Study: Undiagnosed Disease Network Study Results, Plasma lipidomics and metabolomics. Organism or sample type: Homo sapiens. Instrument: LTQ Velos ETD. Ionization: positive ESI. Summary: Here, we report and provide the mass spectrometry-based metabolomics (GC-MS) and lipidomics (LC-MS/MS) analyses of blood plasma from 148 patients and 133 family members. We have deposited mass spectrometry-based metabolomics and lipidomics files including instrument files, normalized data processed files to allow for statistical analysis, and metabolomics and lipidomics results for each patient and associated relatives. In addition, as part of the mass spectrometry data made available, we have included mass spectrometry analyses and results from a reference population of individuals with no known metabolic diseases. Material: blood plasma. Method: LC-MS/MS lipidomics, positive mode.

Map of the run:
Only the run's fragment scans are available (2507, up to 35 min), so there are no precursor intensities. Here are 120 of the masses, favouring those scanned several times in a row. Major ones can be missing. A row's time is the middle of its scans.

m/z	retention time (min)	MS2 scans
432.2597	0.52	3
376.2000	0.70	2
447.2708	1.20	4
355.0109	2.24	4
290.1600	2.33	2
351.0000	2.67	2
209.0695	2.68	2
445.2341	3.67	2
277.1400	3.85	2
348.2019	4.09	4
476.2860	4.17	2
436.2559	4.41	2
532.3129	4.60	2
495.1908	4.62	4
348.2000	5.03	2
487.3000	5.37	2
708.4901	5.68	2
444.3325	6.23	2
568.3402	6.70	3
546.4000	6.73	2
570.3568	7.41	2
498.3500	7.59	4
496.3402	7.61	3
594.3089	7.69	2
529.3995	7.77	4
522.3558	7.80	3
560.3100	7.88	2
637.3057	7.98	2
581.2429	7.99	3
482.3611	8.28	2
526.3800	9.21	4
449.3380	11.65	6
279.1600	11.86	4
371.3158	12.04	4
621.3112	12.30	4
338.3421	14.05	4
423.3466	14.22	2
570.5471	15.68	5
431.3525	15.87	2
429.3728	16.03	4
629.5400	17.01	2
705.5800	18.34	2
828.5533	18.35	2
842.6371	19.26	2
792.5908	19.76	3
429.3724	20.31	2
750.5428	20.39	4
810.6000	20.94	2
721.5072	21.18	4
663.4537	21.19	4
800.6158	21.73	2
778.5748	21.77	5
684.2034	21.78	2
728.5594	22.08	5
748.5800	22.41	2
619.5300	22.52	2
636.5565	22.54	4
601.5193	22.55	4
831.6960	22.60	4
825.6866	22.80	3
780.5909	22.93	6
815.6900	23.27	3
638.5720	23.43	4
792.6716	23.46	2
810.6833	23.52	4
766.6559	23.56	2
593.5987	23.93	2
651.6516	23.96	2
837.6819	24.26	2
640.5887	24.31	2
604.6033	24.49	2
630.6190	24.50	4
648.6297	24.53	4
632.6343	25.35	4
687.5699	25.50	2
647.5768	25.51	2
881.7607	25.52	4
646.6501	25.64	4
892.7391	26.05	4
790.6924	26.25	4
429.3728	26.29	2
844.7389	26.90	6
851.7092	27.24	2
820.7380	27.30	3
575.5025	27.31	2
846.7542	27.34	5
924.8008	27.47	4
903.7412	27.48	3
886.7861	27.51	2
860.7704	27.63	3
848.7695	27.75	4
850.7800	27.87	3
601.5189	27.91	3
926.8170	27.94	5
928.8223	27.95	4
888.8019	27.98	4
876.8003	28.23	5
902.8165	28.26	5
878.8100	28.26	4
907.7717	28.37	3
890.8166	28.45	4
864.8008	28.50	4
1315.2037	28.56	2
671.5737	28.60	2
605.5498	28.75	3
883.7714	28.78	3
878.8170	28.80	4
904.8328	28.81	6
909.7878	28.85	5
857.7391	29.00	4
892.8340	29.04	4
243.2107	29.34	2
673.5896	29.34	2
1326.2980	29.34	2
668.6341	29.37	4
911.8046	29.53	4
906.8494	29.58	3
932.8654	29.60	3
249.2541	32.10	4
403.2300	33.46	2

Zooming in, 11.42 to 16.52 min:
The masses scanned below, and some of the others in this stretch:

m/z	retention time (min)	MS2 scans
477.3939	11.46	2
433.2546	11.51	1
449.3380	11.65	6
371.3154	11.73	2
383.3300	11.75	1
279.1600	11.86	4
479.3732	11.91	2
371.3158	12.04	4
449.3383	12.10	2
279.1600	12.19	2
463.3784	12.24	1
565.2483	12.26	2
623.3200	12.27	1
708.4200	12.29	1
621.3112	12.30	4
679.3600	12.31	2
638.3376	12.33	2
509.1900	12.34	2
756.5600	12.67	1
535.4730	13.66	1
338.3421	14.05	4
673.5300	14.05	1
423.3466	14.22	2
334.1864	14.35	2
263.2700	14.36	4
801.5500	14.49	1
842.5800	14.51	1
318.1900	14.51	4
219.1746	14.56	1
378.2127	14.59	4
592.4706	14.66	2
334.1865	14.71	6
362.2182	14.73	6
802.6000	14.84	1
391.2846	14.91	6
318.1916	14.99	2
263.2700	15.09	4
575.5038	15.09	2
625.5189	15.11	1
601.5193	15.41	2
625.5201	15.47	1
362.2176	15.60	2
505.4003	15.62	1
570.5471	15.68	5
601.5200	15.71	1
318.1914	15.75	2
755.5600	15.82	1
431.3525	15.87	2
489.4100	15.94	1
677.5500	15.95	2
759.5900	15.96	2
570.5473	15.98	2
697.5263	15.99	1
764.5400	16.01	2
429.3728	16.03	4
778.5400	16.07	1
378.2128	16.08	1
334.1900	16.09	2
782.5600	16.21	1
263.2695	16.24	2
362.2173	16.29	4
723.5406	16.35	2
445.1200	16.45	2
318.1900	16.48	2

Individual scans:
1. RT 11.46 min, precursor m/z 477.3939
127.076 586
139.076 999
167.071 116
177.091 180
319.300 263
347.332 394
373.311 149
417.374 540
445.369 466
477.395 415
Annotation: Composition C30H53O4+; not identified further. Confidence 0.99.
Assigned peaks:
127.076 = C7H11O2+
139.076 = C8H11O2+
167.071 = C9H11O3+
177.091 = C11H13O2+
319.300 = C22H39O+ (loss of C8H14O3)
347.332 = C24H43O+ (loss of C6H10O3)
373.311 = C25H41O2+ (loss of C5H12O2)
417.374 = C28H49O2+ (loss of C2H4O2)
445.369 = C29H49O3+ (loss of CH4O)
477.395 = precursor

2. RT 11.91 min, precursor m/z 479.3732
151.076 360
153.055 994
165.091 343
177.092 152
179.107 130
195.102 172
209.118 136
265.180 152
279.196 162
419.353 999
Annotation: Likely formula C29H50O5 ([M+H]+, ion C29H51O5+). Confidence 0.92.
Assigned peaks:
151.076 = C9H11O2+
153.055 = C8H9O3+
165.091 = C10H13O2+
177.092 = C11H13O2+
179.107 = C11H15O2+
195.102 = C11H15O3+
209.118 = C12H17O3+
265.180 = C16H25O3+
279.196 = C17H27O3+
419.353 = C27H47O3+ (loss of C2H4O2)

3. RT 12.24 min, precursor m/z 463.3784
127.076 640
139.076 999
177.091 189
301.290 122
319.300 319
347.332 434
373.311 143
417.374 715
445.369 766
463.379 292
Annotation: Composition C29H51O4+; not identified further. Confidence 0.99.
Assigned peaks:
127.076 = C7H11O2+
139.076 = C8H11O2+
177.091 = C11H13O2+
301.290 = C22H37+ (loss of C7H14O4)
319.300 = C22H39O+ (loss of C7H12O3)
347.332 = C24H43O+ (loss of C5H8O3)
373.311 = C25H41O2+ (loss of C4H10O2)
417.374 = C28H49O2+ (loss of CH2O2)
445.369 = C29H49O3+ (loss of H2O)
463.379 = precursor

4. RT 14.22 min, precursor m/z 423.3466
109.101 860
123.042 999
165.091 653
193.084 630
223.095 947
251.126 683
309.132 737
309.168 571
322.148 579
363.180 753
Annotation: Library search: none. No formula scored well. Fragments with one fitting formula: 109.101 C8H13+.

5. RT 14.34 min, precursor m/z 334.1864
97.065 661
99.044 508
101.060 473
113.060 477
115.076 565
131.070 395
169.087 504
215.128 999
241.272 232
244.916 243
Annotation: Ion formula probably C15H28NO7+. This spectrum alone may not be enough to confirm it. Confidence 0.82.
Assigned peaks:
97.065 = C6H9O+
99.044 = C5H7O2+
101.060 = C5H9O2+
113.060 = C6H9O2+
115.076 = C6H11O2+
131.070 = C6H11O3+
169.087 = C9H13O3+ (loss of C6H15NO4)
215.128 = C11H19O4+ (loss of C4H9NO3)

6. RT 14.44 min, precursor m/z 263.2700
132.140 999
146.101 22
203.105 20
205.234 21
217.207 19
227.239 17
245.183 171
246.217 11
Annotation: Ion formula probably C14H35N2O2+. This scan alone may not settle the call. Some main peaks are unassigned, so the spectrum may be mixed.

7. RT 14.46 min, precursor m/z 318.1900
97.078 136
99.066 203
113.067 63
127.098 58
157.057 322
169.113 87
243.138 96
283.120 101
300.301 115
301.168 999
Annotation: Ion formula probably C15H28NO6+. This scan alone may not settle the call.

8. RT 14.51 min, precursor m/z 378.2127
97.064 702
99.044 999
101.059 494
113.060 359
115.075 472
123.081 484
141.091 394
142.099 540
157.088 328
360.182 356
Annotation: Ion formula probably C17H32NO8+. This spectrum alone may not be enough to confirm it. Confidence 0.69.
Assigned peaks:
97.064 = C6H9O+
99.044 = C5H7O2+
101.059 = C5H9O2+
113.060 = C6H9O2+
115.075 = C6H11O2+
123.081 = C8H11O+
141.091 = C8H13O2+

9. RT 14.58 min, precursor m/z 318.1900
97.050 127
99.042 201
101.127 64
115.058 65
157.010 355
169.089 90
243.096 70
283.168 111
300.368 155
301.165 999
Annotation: Likely formula C15H24O6 ([M+NH4]+, ion C15H28NO6+). This scan alone may not settle the call. Confidence 0.87.
Assigned peaks:
301.165 = C15H25O6+ (loss of NH3)

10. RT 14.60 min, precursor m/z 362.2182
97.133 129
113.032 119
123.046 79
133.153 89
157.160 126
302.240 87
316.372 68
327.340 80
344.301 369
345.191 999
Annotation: Likely formula C17H28O7 ([M+NH4]+, ion C17H32NO7+). This scan alone may not settle the call. Confidence 0.75.
Assigned peaks:
345.191 = C17H29O7+ (loss of NH3)

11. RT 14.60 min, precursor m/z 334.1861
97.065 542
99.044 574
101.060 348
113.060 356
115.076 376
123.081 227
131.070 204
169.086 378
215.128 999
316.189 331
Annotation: Ion formula probably C15H28NO7+. This spectrum alone may not be enough to confirm it. Confidence 0.81.
Assigned peaks:
97.065 = C6H9O+
99.044 = C5H7O2+
101.060 = C5H9O2+
113.060 = C6H9O2+
115.076 = C6H11O2+
123.081 = C8H11O+
131.070 = C6H11O3+
169.086 = C9H13O3+ (loss of C6H15NO4)
215.128 = C11H19O4+ (loss of C4H9NO3)

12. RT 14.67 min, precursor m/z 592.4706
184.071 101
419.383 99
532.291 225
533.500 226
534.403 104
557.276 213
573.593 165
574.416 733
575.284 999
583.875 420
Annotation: Composition C32H67NO6P+; not identified further. This scan alone may not settle the call.

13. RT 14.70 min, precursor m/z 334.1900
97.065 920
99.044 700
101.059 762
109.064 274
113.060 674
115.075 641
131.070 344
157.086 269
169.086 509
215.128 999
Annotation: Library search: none. No formula scored well. Fragments with one fitting formula: 157.086 C8H13O3+.

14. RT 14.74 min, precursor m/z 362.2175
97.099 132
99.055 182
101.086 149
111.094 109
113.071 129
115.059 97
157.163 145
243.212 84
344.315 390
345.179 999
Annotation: Composition C17H32NO7+; not identified further. This scan alone may not settle the call.

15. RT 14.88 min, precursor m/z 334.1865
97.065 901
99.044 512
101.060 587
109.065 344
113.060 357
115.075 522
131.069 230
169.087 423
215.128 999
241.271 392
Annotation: Ion formula probably C15H28NO7+. This spectrum alone may not be enough to confirm it. Confidence 0.82.
Assigned peaks:
97.065 = C6H9O+
99.044 = C5H7O2+
101.060 = C5H9O2+
109.065 = C7H9O+
113.060 = C6H9O2+
115.075 = C6H11O2+
169.087 = C9H13O3+ (loss of C6H15NO4)
215.128 = C11H19O4+ (loss of C4H9NO3)

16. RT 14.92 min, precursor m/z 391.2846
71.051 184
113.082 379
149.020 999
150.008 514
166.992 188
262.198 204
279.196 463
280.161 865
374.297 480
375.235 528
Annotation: Ion formula probably C24H39O4+. Some main peaks are unassigned, so the spectrum may be mixed.

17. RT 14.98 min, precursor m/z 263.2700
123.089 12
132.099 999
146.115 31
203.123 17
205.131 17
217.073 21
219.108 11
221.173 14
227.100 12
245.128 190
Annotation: Ion formula probably C14H35N2O2+. This scan alone may not settle the call. Some main peaks are unassigned, so the spectrum may be mixed.

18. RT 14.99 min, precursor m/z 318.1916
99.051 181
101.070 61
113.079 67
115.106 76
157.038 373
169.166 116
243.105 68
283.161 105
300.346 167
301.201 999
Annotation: Composition C15H28NO6+; not identified further. This scan alone may not settle the call. Some main peaks are unassigned, so the spectrum may be mixed.

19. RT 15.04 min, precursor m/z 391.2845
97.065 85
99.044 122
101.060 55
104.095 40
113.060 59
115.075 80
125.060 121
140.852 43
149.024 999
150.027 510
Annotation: Likely formula C24H38O4 ([M+H]+, ion C24H39O4+). Confidence 0.77. Class: Benzene and substituted derivatives.
Candidates for C24H38O4 [M+H]+, with the chance of each:
Dioctyl Phthalate, CCCCCCCCOC(=O)c1ccccc1C(=O)OCCCCCCCC: 0.06
Diisooctyl phthalate, CC(C)CCCCCOC(=O)c1ccccc1C(=O)OCCCCCC(C)C: 0.05
Di-n-2-propylpentylphthalate, CCCC(CCC)COC(=O)c1ccccc1C(=O)OCC(CCC)CCC: 0.04
not listed: 0.85
Assigned peaks:
97.065 = C6H9O+
99.044 = C5H7O2+
101.060 = C5H9O2+
113.060 = C6H9O2+
115.075 = C6H11O2+
125.060 = C7H9O2+
149.024 = C8H5O3+

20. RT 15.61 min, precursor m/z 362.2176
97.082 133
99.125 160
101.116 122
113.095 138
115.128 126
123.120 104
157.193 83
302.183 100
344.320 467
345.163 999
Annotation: Composition C17H32NO7+; not identified further. This scan alone may not settle the call.

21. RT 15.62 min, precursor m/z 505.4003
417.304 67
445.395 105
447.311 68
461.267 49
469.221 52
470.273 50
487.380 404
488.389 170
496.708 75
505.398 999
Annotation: Ion formula probably C30H53N2O4+. This scan alone may not settle the call.

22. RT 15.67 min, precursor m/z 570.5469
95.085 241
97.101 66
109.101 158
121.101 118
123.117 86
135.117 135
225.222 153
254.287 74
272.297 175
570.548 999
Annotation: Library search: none. No formula scored well. Fragments with one fitting formula: 135.117 C10H15+, 123.117 C9H15+, 121.101 C9H13+, 109.101 C8H13+, 97.101 C7H13+, 95.085 C7H11+.

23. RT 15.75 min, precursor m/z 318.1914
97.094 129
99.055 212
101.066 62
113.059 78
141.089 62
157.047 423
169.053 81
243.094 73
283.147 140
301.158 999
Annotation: Composition C15H28NO6+; not identified further. This scan alone may not settle the call. Some main peaks are unassigned, so the spectrum may be mixed.

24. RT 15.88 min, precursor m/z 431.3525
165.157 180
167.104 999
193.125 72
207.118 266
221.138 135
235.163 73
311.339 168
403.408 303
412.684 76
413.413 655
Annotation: Composition C28H47O3+; not identified further. This scan alone may not settle the call. Some main peaks are unassigned, so the spectrum may be mixed.

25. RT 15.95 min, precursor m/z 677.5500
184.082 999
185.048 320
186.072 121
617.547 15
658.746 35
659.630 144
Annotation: Likely inorganic or metal-containing ion. This scan alone may not settle the call. Confidence 0.77.

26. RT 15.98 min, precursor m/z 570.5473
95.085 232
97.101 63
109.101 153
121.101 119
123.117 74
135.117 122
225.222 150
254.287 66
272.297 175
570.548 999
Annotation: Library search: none. No formula scored well. Fragments with one fitting formula: 135.117 C10H15+, 123.117 C9H15+, 121.101 C9H13+, 109.101 C8H13+, 97.101 C7H13+, 95.085 C7H11+.

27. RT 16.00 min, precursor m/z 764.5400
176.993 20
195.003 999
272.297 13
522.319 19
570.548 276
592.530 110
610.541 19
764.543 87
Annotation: Ion formula probably C40H79NO10P+. This scan alone may not settle the call. Some main peaks are unassigned, so the spectrum may be mixed.

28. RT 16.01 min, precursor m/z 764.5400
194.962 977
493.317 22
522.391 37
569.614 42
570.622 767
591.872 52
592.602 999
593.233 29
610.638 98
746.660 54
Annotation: Ion formula probably C40H79NO10P+. This scan alone may not settle the call. Some main peaks are unassigned, so the spectrum may be mixed.

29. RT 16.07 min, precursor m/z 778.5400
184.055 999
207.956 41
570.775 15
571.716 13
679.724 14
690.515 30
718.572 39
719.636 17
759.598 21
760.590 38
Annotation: Ion formula probably C44H77NO8P+. This scan alone may not settle the call. Some main peaks are unassigned, so the spectrum may be mixed.

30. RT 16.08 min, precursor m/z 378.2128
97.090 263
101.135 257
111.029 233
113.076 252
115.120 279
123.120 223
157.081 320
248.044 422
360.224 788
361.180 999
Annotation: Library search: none. No formula scored well.

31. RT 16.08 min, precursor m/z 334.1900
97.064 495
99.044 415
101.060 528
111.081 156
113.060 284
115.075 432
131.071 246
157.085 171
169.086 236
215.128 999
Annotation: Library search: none. No formula scored well. Fragments with one fitting formula: 131.071 C6H11O3+, 111.081 C7H11O+.

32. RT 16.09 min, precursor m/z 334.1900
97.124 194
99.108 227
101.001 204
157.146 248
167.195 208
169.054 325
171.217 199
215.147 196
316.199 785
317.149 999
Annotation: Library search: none. No formula scored well.

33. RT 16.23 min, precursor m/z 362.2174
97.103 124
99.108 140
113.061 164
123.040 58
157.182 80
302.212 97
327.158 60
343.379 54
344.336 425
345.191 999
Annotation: Likely formula C17H28O7 ([M+NH4]+, ion C17H32NO7+). This scan alone may not settle the call. Confidence 0.75.
Assigned peaks:
113.061 = C6H9O2+
345.191 = C17H29O7+ (loss of NH3)

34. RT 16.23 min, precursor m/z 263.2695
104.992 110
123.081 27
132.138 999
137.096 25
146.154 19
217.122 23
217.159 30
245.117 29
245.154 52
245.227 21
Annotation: Ion formula probably C14H35N2O2+. Confidence 0.74.
Assigned peaks:
132.138 = C7H18NO+ (loss of C7H17NO)

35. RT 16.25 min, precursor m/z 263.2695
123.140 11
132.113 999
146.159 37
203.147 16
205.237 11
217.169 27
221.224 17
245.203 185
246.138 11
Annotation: Ion formula probably C14H35N2O2+. This scan alone may not settle the call.

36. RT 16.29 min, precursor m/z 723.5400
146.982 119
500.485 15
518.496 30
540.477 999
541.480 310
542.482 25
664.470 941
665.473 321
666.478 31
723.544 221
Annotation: A weak lead: SM 34:2;O2, C39H77N2O6P, [M+Na]+. Confidence 0.53.
Assigned peaks:
146.982 = C2H5NaO4P+
664.470 = C36H68NNaO6P+ (loss of C3H9N)
723.544 = precursor

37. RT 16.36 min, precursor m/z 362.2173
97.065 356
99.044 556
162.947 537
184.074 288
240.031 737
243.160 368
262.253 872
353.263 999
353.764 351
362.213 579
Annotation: Composition C17H32NO7+; not identified further. This scan alone may not settle the call.

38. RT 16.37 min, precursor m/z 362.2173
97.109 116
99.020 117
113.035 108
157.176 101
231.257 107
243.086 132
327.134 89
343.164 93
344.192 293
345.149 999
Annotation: Composition C17H32NO7+; not identified further. This scan alone may not settle the call.

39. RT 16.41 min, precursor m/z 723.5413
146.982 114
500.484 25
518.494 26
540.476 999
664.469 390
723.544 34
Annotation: A weak lead: SM 34:2;O2, C39H77N2O6P, [M+Na]+. Confidence 0.55.
Assigned peaks:
146.982 = C2H5NaO4P+
664.469 = C36H68NNaO6P+ (loss of C3H9N)
723.544 = precursor

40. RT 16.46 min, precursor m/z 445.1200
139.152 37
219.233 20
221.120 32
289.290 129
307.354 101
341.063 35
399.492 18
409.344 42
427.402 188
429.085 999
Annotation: Likely siloxane background ion. This scan alone may not settle the call. Confidence 0.93.

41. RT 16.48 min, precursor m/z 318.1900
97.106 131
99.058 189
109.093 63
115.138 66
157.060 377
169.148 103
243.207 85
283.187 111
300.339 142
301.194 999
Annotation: Composition C15H28NO6+; not identified further. This scan alone may not settle the call. Some main peaks are unassigned, so the spectrum may be mixed.

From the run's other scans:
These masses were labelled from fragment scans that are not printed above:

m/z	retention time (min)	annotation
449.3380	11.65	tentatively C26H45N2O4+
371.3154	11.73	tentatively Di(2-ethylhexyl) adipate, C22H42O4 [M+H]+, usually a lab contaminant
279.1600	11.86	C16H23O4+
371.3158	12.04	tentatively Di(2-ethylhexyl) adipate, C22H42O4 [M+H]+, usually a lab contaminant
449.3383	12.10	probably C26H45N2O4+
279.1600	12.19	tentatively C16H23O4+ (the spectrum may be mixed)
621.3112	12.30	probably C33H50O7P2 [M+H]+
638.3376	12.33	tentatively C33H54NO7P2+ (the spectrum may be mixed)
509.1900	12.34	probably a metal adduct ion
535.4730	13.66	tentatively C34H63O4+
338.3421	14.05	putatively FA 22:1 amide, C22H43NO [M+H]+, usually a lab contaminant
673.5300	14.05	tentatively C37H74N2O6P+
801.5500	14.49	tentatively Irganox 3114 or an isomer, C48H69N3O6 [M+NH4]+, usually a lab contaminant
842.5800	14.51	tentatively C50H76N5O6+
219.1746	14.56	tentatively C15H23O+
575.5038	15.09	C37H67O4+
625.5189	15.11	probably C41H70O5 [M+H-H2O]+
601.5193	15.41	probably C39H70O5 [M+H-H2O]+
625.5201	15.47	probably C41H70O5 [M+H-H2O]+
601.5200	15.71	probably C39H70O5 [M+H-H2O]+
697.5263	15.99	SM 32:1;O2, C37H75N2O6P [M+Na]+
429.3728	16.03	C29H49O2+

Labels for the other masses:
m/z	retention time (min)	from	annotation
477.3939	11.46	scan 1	C30H53O4+
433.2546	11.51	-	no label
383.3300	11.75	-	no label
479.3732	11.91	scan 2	probably C29H50O5 [M+H]+
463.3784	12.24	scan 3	C29H51O4+
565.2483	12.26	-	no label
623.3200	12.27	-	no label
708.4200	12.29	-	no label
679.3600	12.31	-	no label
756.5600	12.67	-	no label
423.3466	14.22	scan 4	no label
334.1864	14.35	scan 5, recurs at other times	tentatively C15H28NO7+ (perhaps background, or a peak's tail)
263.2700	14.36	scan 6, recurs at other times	tentatively C14H35N2O2+ (the spectrum may be mixed) (perhaps background, or a peak's tail)
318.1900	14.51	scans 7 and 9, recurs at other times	probably C15H24O6 [M+NH4]+ (perhaps background, or a peak's tail)
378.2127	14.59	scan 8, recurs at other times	tentatively C17H32NO8+ (perhaps background, or a peak's tail)
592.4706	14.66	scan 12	probably C32H67NO6P+
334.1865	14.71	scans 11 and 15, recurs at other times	tentatively C15H28NO7+ (perhaps background, or a peak's tail)
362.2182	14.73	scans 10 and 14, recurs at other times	probably C17H28O7 [M+NH4]+ (perhaps background, or a peak's tail)
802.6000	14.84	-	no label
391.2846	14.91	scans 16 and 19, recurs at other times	probably C24H38O4 [M+H]+ (perhaps background, or a peak's tail)
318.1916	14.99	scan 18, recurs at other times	probably C15H28NO6+ (the spectrum may be mixed) (perhaps background, or a peak's tail)
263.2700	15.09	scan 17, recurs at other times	tentatively C14H35N2O2+ (the spectrum may be mixed) (perhaps background, or a peak's tail)
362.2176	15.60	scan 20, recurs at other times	probably C17H32NO7+ (perhaps background, or a peak's tail)
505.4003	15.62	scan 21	tentatively C30H53N2O4+
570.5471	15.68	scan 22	no label
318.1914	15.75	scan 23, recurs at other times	probably C15H28NO6+ (the spectrum may be mixed) (perhaps background, or a peak's tail)
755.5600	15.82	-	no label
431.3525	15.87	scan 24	probably C28H47O3+ (the spectrum may be mixed)
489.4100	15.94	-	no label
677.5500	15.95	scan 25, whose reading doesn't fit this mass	no label
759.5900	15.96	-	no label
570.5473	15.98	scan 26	no label
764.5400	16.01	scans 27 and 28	tentatively C40H79NO10P+ (the spectrum may be mixed)
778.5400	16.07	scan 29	tentatively C44H77NO8P+ (the spectrum may be mixed)
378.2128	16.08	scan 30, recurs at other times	no label (perhaps background, or a peak's tail)
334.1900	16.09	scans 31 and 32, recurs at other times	no label (perhaps background, or a peak's tail)
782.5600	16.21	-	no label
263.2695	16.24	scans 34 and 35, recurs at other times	tentatively C14H35N2O2+ (perhaps background, or a peak's tail)
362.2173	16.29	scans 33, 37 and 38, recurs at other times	probably C17H28O7 [M+NH4]+ (perhaps background, or a peak's tail)
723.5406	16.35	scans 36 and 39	tentatively SM 34:2;O2, C39H77N2O6P [M+Na]+
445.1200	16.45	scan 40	probably a siloxane background ion
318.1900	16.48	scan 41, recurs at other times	probably C15H28NO6+ (the spectrum may be mixed) (perhaps background, or a peak's tail)